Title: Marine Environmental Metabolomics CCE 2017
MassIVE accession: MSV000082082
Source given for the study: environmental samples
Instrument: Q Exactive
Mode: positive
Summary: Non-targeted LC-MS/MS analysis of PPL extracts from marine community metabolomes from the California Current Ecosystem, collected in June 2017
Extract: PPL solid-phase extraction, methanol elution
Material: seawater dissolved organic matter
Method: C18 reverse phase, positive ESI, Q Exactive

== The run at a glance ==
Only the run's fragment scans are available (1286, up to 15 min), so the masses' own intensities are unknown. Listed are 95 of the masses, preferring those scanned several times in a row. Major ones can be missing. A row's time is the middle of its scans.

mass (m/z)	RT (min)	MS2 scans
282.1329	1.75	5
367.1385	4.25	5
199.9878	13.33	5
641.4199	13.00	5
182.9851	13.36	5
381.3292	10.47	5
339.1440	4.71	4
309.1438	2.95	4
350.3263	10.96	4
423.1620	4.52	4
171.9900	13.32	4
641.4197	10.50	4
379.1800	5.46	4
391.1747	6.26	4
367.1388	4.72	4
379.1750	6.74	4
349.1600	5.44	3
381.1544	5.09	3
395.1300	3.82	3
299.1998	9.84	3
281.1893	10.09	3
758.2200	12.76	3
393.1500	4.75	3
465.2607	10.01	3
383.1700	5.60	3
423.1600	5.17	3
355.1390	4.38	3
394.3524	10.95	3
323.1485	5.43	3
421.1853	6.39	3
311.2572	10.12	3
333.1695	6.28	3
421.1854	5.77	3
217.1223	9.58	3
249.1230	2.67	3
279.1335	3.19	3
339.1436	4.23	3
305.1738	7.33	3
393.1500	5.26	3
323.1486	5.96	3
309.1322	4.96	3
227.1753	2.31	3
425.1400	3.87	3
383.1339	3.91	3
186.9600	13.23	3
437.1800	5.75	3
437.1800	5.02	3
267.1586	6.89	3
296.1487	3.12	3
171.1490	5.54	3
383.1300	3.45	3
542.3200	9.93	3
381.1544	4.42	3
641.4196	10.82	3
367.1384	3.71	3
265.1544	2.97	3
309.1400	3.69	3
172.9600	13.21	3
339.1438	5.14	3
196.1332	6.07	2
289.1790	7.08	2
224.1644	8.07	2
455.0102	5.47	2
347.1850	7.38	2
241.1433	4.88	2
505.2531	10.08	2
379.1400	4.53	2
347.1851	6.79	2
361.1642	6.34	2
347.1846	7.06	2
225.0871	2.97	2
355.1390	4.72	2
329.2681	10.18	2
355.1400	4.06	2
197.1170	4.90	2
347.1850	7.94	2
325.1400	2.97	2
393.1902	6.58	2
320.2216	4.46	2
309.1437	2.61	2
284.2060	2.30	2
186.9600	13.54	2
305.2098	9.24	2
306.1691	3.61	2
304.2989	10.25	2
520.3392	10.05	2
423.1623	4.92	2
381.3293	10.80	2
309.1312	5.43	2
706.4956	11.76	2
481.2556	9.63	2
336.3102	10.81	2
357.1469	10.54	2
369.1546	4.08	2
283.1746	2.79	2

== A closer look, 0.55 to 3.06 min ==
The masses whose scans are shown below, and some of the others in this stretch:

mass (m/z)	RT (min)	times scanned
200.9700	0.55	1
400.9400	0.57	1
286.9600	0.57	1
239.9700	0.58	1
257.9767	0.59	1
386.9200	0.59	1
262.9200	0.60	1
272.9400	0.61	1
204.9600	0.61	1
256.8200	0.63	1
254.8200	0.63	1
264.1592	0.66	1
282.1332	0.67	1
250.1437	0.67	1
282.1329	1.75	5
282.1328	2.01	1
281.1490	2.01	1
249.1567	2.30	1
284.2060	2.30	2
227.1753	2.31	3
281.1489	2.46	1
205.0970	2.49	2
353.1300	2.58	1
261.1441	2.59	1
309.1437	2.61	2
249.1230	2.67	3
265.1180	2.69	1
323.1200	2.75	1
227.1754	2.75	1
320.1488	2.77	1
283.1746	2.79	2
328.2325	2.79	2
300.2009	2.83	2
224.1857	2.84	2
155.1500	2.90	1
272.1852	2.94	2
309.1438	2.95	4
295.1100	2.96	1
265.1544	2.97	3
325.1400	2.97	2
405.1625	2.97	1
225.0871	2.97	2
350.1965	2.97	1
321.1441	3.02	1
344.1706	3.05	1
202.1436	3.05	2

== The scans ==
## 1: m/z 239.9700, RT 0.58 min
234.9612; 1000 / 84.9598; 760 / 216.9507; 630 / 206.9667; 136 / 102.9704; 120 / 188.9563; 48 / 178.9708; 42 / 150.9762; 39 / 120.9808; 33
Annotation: Reads as inorganic or metal-containing ion.

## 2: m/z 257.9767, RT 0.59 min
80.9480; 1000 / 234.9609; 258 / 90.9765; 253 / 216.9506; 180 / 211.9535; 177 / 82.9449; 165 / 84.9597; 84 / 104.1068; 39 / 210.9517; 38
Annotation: Reads as inorganic or metal-containing ion.

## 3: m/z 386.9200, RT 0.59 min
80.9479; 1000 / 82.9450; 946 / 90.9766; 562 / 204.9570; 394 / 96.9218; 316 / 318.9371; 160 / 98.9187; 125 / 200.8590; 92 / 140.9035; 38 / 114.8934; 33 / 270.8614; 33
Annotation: Reads as inorganic or metal-containing ion.

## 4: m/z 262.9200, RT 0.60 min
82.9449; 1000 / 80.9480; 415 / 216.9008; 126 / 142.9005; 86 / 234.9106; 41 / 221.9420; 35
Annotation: Reads as inorganic or metal-containing ion.

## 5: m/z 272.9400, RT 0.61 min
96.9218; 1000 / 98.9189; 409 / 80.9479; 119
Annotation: Reads as inorganic or metal-containing ion.

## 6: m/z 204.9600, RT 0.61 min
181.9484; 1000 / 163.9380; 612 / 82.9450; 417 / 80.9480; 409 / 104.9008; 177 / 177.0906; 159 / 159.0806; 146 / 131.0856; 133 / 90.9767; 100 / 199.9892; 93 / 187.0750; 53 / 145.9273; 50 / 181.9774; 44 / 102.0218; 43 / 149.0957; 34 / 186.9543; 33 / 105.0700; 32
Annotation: Reads as inorganic or metal-containing ion.

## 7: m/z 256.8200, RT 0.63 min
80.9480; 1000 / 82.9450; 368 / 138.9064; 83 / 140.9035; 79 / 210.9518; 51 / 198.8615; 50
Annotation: Reads as inorganic or metal-containing ion.

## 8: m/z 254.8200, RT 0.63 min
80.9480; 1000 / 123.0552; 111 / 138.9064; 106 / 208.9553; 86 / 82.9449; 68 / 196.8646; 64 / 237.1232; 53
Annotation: Reads as inorganic or metal-containing ion.

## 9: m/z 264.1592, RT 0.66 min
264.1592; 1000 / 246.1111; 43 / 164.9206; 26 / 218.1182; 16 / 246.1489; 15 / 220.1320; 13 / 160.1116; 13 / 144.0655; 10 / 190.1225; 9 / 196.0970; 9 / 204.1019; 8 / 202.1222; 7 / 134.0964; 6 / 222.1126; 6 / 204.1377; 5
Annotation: Ion formula C15H22NO3+; adduct and structure open.
Annotated peaks:
264.1592: C15H22NO3+ precursor
246.1489: C15H20NO2+ (loss of H2O)
222.1126: C12H16NO3+ (loss of C3H6)
218.1182: C13H16NO2+ (loss of C2H6O)
204.1377: C13H18NO+ (loss of C2H4O2)
204.1019: C12H14NO2+ (loss of C3H8O)
202.1222: C13H16NO+ (loss of C2H6O2)
196.0970: C10H14NO3+ (loss of C5H8)
190.1225: C12H16NO+ (loss of C3H6O2)
160.1116: C11H14N+
144.0655: C6H10NO3+
134.0964: C9H12N+

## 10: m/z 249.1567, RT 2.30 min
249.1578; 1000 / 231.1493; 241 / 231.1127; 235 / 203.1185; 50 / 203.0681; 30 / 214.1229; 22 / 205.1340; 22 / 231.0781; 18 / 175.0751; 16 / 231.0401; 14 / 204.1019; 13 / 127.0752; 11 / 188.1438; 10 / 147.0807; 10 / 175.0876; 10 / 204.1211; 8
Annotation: Ion formula C12H22N2NaO2+; adduct and structure open. This ion alone may not settle the call.

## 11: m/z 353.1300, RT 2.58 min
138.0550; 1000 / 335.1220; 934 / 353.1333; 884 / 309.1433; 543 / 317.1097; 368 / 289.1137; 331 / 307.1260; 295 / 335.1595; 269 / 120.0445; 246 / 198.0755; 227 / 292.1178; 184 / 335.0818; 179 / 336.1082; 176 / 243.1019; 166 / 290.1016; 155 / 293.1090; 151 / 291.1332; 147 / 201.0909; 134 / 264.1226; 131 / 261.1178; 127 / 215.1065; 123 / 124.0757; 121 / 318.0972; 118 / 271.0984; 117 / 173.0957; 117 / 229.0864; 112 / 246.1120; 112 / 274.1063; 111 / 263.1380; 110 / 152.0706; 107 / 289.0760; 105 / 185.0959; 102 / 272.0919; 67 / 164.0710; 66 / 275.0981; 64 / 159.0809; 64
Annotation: Reads as calcium adduct ion (CaC11H27N3O5S+).

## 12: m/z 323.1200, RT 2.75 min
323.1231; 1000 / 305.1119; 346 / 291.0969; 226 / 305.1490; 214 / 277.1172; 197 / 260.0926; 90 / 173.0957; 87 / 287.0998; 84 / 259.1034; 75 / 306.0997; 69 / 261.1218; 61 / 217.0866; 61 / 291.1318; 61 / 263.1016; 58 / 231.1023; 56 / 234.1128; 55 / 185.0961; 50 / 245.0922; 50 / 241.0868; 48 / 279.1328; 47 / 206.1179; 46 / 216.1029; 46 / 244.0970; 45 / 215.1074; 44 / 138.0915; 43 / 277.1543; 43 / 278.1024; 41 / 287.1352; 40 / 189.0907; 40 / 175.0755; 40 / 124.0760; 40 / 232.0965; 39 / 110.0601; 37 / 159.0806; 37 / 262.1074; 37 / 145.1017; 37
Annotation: Precursor loses 2 H2O to 287.0998, CH2O2 + H2O to 259.1034. Low-mass fragments fit 138.0915 C8H12NO+, 124.0760 C7H10NO+, 110.0601 C6H8NO+. No formula scored well. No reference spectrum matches.

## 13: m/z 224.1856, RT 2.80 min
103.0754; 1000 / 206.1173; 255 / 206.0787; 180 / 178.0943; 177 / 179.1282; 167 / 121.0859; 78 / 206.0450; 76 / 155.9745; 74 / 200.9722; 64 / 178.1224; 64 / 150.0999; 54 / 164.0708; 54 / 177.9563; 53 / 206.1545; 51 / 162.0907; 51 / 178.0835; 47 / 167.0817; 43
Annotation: Precursor loses C2H7N to 179.1282. Low-mass fragments fit 121.0859 C5H13O3+. No formula scored well. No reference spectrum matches.

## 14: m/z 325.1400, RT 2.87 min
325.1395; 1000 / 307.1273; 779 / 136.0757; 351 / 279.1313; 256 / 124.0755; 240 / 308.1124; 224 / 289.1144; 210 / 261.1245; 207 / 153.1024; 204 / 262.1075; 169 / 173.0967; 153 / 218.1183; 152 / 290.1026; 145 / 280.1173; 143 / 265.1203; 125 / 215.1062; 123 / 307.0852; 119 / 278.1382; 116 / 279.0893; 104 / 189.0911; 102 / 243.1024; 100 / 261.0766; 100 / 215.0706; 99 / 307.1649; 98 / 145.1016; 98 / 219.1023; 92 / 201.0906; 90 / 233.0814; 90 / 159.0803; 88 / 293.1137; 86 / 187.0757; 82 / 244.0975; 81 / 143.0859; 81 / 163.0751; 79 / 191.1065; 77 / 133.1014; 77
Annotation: Ion formula C15H21N2O6+; adduct and structure open.
Annotated peaks:
325.1395: C15H21N2O6+ precursor
308.1124: C15H18NO6+ (loss of NH3)
293.1137: C14H17N2O5+ (loss of CH4O)
290.1026: C15H16NO5+ (loss of H2O + NH3)
280.1173: C14H18NO5+ (loss of CH3NO)
262.1075: C14H16NO4+ (loss of CH5NO2)
261.0766: C14H13O5+
244.0975: C14H14NO3+
233.0814: C13H13O4+ (loss of C2H8N2O2)
219.1023: C13H15O3+
218.1183: C13H16NO2+
215.1062: C14H15O2+
215.0706: C13H11O3+
201.0906: C13H13O2+
191.1065: C12H15O2+
189.0911: C12H13O2+
187.0757: C12H11O2+
173.0967: C12H13O+
163.0751: C10H11O2+
159.0803: C11H11O+
153.1024: C8H13N2O+
143.0859: C11H11+
136.0757: C8H10NO+
124.0755: C7H10NO+

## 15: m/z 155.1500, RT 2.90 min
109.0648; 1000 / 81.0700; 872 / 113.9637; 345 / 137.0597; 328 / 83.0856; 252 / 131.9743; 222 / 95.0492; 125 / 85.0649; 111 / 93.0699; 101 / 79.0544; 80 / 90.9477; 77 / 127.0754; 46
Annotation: No formula scored well. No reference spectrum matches.

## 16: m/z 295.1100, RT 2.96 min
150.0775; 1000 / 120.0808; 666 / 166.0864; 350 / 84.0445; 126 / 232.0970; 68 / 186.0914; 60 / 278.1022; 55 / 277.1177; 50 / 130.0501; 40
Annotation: Low-mass fragments fit 166.0864 C9H12NO2+, 150.0775 C6H8N5+, 120.0808 C8H10N+, 84.0445 C4H6NO+. Often a marker: 120.0808 (phenylalanine immonium); isomers are possible. No formula scored well. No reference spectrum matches.

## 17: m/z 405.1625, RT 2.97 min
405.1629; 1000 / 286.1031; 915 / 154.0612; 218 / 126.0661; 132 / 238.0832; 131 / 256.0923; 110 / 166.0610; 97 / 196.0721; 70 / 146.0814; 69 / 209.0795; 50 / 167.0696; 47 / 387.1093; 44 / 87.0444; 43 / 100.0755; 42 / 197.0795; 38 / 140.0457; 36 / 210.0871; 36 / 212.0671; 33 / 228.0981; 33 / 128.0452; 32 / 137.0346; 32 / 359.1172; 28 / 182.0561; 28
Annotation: Low-mass fragments fit 154.0612 C6H8N3O2+, 146.0814 C6H12NO3+, 126.0661 C5H8N3O+. No formula scored well. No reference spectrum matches.

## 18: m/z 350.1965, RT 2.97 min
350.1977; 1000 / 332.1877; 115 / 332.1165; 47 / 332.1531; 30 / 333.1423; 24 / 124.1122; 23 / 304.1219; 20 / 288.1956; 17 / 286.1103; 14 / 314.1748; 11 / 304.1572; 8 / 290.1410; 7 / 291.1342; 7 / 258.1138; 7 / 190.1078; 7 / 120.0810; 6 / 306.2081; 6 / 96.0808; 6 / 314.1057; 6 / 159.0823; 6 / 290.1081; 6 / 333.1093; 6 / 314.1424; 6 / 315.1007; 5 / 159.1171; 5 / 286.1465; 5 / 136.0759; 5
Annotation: Low-mass fragments fit 124.1122 C8H14N+, 120.0810 C8H10N+, 96.0808 C6H10N+. No formula scored well. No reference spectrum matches.

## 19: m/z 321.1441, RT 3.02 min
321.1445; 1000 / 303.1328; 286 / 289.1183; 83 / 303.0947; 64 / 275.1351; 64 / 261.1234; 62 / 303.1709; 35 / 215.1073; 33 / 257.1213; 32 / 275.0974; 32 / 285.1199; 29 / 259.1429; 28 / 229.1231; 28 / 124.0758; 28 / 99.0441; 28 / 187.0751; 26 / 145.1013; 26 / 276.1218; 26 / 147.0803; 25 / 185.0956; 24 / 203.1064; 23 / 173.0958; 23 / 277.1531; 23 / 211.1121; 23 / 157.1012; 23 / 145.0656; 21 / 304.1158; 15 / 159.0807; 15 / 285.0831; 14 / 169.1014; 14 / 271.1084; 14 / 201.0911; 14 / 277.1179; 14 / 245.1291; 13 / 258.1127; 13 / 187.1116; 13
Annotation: Ion formula C16H21N2O5+; adduct and structure open.

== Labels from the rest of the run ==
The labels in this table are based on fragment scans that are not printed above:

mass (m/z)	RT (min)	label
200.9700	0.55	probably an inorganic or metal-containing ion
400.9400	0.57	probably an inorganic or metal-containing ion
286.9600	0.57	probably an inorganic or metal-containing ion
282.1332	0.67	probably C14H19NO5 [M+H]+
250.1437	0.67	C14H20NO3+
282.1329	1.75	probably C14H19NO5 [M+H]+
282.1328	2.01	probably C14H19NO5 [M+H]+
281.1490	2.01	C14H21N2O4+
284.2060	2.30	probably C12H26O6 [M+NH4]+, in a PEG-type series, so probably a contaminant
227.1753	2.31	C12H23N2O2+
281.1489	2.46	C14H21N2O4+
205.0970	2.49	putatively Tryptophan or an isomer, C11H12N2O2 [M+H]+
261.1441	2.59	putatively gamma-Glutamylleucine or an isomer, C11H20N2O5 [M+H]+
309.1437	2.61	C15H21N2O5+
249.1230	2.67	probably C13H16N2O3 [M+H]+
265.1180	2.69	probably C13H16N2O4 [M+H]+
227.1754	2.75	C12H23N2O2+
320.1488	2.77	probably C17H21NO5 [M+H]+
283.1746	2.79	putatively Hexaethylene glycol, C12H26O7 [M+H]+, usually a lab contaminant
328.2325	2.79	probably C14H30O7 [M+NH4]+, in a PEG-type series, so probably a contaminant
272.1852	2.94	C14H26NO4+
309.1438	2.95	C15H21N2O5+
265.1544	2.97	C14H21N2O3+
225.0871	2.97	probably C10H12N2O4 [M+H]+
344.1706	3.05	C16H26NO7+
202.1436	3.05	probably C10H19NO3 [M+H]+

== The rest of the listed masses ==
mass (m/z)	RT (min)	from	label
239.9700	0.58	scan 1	probably an inorganic or metal-containing ion
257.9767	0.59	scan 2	probably an inorganic or metal-containing ion
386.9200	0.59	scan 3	probably an inorganic or metal-containing ion
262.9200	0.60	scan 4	probably an inorganic or metal-containing ion
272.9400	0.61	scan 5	probably an inorganic or metal-containing ion
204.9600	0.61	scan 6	probably an inorganic or metal-containing ion
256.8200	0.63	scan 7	probably an inorganic or metal-containing ion
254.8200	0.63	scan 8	probably an inorganic or metal-containing ion
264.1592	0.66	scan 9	C15H22NO3+
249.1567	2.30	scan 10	probably C12H22N2NaO2+
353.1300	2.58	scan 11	probably a calcium adduct ion
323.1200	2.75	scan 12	unassigned
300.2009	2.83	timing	probably [M+NH4]+ of the molecule that gives 283.1746 (putatively Hexaethylene glycol), usually a lab contaminant
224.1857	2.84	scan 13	unassigned
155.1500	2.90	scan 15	unassigned
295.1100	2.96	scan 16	unassigned
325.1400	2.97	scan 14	C15H21N2O6+
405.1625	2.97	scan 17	unassigned
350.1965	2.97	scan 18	unassigned
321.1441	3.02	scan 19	probably C16H21N2O5+

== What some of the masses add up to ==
- At 2.79 min, 2 masses probably come from one molecule, putatively Hexaethylene glycol (C12H26O7), usually a lab contaminant: 283.1746 [M+H]+ and 300.2009 [M+NH4]+.